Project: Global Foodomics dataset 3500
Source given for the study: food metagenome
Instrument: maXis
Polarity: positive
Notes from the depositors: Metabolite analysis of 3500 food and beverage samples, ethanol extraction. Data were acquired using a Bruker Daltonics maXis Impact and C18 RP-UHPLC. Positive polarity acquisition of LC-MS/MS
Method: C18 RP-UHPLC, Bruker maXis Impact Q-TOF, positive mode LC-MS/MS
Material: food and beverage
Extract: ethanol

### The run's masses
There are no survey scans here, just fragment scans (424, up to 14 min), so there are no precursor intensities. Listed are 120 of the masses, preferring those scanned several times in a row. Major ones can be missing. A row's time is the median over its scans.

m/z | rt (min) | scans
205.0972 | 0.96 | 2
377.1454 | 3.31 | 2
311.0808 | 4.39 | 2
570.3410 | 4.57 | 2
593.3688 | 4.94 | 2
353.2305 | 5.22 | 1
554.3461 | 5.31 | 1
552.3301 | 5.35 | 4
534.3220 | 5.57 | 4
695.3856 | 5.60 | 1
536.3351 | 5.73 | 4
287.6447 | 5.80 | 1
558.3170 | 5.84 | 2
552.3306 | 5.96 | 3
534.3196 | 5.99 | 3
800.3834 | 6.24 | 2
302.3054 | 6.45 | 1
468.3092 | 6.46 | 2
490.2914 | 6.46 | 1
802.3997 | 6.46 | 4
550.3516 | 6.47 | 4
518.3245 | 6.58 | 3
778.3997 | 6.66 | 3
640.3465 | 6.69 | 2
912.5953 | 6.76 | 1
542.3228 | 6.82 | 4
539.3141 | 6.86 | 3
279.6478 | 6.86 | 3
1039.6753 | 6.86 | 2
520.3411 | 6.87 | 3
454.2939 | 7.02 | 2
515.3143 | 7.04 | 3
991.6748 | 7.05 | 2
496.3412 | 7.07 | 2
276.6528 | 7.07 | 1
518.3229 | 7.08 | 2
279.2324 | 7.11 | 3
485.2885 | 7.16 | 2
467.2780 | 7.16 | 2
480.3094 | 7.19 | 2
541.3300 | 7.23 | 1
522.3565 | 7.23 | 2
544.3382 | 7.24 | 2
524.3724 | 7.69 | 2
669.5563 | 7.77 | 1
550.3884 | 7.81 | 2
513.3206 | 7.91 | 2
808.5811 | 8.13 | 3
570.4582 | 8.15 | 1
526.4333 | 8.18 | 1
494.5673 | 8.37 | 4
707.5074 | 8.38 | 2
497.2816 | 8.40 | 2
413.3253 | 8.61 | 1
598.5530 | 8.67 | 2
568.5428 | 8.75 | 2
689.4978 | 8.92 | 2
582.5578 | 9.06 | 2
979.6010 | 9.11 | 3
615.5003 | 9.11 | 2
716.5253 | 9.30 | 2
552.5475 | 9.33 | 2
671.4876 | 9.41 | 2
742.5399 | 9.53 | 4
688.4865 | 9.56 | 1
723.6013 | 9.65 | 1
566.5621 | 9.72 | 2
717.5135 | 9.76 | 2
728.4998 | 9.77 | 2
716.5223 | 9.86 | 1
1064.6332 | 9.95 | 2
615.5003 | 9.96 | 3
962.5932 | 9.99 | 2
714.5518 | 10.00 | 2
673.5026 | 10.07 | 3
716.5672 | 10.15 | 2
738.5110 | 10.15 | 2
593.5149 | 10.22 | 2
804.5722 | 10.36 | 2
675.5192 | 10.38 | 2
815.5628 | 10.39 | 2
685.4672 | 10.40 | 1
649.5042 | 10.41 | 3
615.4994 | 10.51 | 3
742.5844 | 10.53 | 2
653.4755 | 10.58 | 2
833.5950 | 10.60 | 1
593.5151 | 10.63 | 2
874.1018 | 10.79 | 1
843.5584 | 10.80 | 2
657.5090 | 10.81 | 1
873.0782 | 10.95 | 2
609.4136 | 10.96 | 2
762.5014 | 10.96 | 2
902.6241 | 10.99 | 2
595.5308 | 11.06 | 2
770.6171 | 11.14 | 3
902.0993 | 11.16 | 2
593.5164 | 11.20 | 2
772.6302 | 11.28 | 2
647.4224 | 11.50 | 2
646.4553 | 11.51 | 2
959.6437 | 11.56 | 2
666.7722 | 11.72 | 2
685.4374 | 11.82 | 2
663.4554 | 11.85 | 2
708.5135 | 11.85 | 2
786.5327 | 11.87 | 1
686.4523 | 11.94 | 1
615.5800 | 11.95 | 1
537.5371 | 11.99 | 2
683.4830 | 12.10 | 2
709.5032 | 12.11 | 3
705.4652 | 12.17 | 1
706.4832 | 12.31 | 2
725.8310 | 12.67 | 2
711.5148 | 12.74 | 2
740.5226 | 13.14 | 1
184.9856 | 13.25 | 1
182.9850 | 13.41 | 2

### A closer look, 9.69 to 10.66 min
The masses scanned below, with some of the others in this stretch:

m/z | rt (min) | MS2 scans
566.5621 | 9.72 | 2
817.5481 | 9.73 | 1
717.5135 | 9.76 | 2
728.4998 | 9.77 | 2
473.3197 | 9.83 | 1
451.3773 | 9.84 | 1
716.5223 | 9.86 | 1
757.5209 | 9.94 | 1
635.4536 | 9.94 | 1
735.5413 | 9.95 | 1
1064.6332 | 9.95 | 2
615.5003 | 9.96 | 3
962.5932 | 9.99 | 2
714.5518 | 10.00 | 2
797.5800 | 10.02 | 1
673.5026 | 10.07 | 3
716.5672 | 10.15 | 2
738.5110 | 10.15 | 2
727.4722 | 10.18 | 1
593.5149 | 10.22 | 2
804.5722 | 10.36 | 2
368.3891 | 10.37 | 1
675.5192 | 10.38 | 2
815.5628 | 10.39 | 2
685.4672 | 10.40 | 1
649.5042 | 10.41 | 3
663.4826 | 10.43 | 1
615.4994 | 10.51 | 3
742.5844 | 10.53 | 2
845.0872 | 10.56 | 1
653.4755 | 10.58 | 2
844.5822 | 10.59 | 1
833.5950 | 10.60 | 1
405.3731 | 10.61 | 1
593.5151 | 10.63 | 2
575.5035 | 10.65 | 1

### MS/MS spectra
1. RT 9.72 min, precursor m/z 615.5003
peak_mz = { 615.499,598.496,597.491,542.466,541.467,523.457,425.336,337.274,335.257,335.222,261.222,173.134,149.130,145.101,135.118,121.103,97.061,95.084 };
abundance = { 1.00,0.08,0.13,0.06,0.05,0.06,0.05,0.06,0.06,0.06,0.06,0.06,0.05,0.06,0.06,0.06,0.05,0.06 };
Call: Ion formula probably C39H67O5+.

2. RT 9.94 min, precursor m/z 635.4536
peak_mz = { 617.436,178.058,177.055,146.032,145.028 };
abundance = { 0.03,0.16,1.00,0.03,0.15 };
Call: [M+H]+ of C37H62O8; a weak lead is COc1cc(C=CC(=O)OCCCCCCCCCCCCCCCCCCCCCCCC(=O)OCC(O)CO)ccc1O or something close to it. Class: Cinnamic acids and derivatives.
Peaks:
  177.055 C10H9O3+
  145.028 C9H5O2+
Structure candidates for C37H62O8 [M+H]+, most likely first:
  0.24 COc1cc(C=CC(=O)OCCCCCCCCCCCCCCCCCCCCCCCC(=O)OCC(O)CO)ccc1O
  0.03 COc1cc(C=CC(=O)OCC(O)COC(=O)CCCCCCCCCCCCCCCCCCCCCCCO)ccc1O (in silico)
  0.73 not listed

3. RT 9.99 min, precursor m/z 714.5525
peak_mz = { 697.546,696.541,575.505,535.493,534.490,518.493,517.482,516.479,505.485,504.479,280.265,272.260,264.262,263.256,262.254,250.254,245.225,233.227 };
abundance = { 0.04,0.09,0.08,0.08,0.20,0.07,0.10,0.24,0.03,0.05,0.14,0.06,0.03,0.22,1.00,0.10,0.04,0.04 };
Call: Tentatively the lipid HexCer 34:2;O3 (C40H75NO9, [M+H]+).
Peaks:
  696.541 C40H74NO8+ loss of H2O
  575.505 C37H67O4+
  534.490 C34H64NO3+
  518.493 C34H64NO2+
  516.479 C34H62NO2+
  504.479 C33H62NO2+
  280.265 C18H34NO+
  272.260 C16H34NO2+
  262.254 C18H32N+
  250.254 C17H32N+

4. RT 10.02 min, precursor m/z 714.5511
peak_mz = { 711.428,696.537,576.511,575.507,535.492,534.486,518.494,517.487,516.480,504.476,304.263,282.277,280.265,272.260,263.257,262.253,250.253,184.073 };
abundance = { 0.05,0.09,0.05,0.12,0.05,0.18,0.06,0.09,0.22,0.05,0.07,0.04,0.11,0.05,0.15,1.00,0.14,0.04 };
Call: Tentatively the lipid HexCer 34:2;O3 (C40H75NO9, [M+H]+).
Peaks:
  575.507 C37H67O4+
  534.486 C34H64NO3+
  518.494 C34H64NO2+
  516.480 C34H62NO2+
  504.476 C33H62NO2+
  304.263 C20H34NO+
  280.265 C18H34NO+
  272.260 C16H34NO2+
  262.253 C18H32N+
  250.253 C17H32N+

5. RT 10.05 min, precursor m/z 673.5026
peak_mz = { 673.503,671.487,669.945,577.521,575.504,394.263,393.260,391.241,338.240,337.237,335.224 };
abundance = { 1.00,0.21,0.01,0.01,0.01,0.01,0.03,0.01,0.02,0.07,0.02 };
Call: Ion formula probably C39H70NaO7+.

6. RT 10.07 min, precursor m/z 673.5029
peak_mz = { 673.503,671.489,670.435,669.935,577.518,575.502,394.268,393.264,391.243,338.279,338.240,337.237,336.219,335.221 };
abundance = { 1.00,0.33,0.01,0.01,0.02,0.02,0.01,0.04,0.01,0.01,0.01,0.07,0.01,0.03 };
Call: Ion formula probably C39H70NaO7+.

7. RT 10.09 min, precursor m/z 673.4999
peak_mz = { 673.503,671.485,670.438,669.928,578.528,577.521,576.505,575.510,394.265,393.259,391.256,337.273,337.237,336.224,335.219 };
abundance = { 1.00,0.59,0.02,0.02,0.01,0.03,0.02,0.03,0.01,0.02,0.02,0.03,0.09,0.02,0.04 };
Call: Ion formula probably C39H70NaO7+.

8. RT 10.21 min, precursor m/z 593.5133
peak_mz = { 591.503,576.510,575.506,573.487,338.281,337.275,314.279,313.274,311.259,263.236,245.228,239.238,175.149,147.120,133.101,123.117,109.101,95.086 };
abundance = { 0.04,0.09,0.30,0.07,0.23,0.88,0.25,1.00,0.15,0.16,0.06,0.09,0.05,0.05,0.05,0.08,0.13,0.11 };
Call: Ion formula probably C37H69O5+.
Peaks:
  575.506 C37H67O4+ loss of H2O
  337.275 C21H37O3+
  313.274 C19H37O3+
  311.259 C19H35O3+
  263.236 C18H31O+
  239.238 C16H31O+
  133.101 C10H13+
  123.117 C9H15+
  109.101 C8H13+
  95.086 C7H11+

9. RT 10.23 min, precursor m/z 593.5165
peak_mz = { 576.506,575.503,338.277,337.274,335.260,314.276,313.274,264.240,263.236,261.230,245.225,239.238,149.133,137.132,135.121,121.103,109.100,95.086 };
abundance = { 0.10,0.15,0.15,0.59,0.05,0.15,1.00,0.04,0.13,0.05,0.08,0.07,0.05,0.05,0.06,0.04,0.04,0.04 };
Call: Ion formula probably C37H69O5+.
Peaks:
  575.503 C37H67O4+ loss of H2O
  337.274 C21H37O3+
  335.260 C21H35O3+
  313.274 C19H37O3+
  263.236 C18H31O+
  239.238 C16H31O+
  149.133 C11H17+
  137.132 C10H17+
  109.100 C8H13+
  95.086 C7H11+

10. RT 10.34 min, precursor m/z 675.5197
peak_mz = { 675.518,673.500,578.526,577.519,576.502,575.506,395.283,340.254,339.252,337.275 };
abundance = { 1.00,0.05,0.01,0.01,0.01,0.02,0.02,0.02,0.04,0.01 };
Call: Ion formula probably C39H72NaO7+.

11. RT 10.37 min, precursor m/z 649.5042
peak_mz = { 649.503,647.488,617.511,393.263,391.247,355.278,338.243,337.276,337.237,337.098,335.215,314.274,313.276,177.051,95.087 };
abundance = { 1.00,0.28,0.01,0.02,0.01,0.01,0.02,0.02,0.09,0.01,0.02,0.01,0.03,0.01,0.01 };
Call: Ion formula probably C37H70NaO7+.

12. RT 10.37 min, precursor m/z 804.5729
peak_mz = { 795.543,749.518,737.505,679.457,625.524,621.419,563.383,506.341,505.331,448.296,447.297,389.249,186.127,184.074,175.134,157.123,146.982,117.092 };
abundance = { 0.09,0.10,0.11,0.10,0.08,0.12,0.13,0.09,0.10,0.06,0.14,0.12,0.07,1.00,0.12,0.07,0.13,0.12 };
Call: By mass alone: 157.123 C9H17O2+.

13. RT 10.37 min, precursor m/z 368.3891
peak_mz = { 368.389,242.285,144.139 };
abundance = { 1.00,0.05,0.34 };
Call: The ion is C24H50NO+. A better scan would help confirm this.

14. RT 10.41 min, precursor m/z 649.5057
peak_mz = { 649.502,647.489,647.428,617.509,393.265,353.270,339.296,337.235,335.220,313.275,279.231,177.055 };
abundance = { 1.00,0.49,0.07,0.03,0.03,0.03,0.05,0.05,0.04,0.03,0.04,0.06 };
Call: Ion formula probably C37H70NaO7+.

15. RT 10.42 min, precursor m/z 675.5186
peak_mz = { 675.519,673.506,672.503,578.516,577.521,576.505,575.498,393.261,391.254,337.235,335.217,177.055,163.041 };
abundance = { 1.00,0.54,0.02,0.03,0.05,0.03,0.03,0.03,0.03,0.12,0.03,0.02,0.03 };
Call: Ion formula probably C39H72NaO7+. A better scan would help confirm this.

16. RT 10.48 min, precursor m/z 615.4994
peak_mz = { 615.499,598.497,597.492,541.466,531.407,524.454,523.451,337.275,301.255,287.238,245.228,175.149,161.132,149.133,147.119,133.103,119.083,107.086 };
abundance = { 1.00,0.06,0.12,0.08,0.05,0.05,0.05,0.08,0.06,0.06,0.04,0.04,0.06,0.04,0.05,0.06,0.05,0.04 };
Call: The ion is C39H67O5+.

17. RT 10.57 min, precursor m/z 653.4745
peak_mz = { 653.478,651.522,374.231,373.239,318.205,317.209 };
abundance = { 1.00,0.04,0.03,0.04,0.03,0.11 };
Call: Ion formula probably C39H66NaO6+.
Peaks:
  653.478 precursor
  373.239 C23H33O4+

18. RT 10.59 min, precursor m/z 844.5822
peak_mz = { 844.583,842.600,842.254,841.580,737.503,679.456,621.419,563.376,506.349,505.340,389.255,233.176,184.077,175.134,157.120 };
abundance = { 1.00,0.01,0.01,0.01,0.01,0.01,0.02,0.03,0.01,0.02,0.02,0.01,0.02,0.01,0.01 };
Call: Ion formula probably C47H84NNaO8P+. Another ion of the same compound would help confirm this.

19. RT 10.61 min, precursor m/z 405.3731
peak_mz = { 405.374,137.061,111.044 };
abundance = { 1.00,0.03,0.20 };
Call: [M+H]+ of C27H48O2; a weak lead is 5-henicosylbenzene-1,3-diol, CCCCCCCCCCCCCCCCCCCCCc1cc(O)cc(O)c1 or something close to it. Class: Phenols. A better scan would help confirm this.
Peaks:
  405.374 precursor
  111.044 C6H7O2+

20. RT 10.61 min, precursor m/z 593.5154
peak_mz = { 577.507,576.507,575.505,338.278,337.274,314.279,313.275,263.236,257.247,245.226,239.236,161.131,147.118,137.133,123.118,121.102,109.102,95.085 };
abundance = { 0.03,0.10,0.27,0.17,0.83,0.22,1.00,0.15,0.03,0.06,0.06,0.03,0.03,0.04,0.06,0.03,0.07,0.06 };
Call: Ion formula probably C37H69O5+.
Peaks:
  575.505 C37H67O4+ loss of H2O
  337.274 C21H37O3+
  313.275 C19H37O3+
  263.236 C18H31O+
  245.226 C18H29+
  239.236 C16H31O+
  137.133 C10H17+
  123.118 C9H15+
  109.102 C8H13+
  95.085 C7H11+

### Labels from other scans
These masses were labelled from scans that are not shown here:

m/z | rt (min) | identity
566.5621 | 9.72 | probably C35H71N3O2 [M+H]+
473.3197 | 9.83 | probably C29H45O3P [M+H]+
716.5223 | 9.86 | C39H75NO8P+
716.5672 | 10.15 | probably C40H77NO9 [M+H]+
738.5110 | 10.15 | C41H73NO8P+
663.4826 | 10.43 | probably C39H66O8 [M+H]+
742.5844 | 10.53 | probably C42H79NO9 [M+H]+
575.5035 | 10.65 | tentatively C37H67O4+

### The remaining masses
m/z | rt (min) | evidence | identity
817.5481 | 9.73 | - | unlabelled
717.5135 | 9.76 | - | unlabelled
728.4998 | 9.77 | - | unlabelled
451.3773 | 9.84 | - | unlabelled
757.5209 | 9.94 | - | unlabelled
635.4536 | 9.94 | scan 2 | tentatively COc1cc(C=CC(=O)OCCCCCCCCCCCCCCCCCCCCCCCC(=O)OCC(O)CO)ccc1O or an isomer, C37H62O8 [M+H]+
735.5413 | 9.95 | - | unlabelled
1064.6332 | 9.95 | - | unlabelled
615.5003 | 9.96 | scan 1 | tentatively C39H67O5+
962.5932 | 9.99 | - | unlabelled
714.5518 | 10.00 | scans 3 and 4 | tentatively HexCer 34:2;O3, C40H75NO9 [M+H]+
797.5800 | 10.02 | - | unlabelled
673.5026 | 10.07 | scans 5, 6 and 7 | tentatively C39H70NaO7+
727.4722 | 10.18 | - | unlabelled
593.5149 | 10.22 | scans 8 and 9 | tentatively C37H69O5+
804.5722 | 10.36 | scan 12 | unlabelled
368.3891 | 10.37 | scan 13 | probably C24H50NO+
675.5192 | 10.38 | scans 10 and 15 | tentatively C39H72NaO7+
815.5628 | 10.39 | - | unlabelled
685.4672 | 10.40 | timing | probably [M+Na]+ of the molecule that gives 663.4826 (C39H66O8)
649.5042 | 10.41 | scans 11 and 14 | tentatively C37H70NaO7+
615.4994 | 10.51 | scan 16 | probably C39H67O5+
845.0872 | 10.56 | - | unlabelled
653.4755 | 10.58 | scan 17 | tentatively C39H66NaO6+
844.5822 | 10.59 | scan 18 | tentatively C47H84NNaO8P+
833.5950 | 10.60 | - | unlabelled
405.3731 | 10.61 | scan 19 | tentatively 5-henicosylbenzene-1,3-diol or an isomer, C27H48O2 [M+H]+
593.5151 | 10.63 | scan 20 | tentatively C37H69O5+

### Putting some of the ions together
- At 10.43 min, 2 masses probably come from one molecule, C39H66O8: 663.4826 [M+H]+ and 685.4672 [M+Na]+.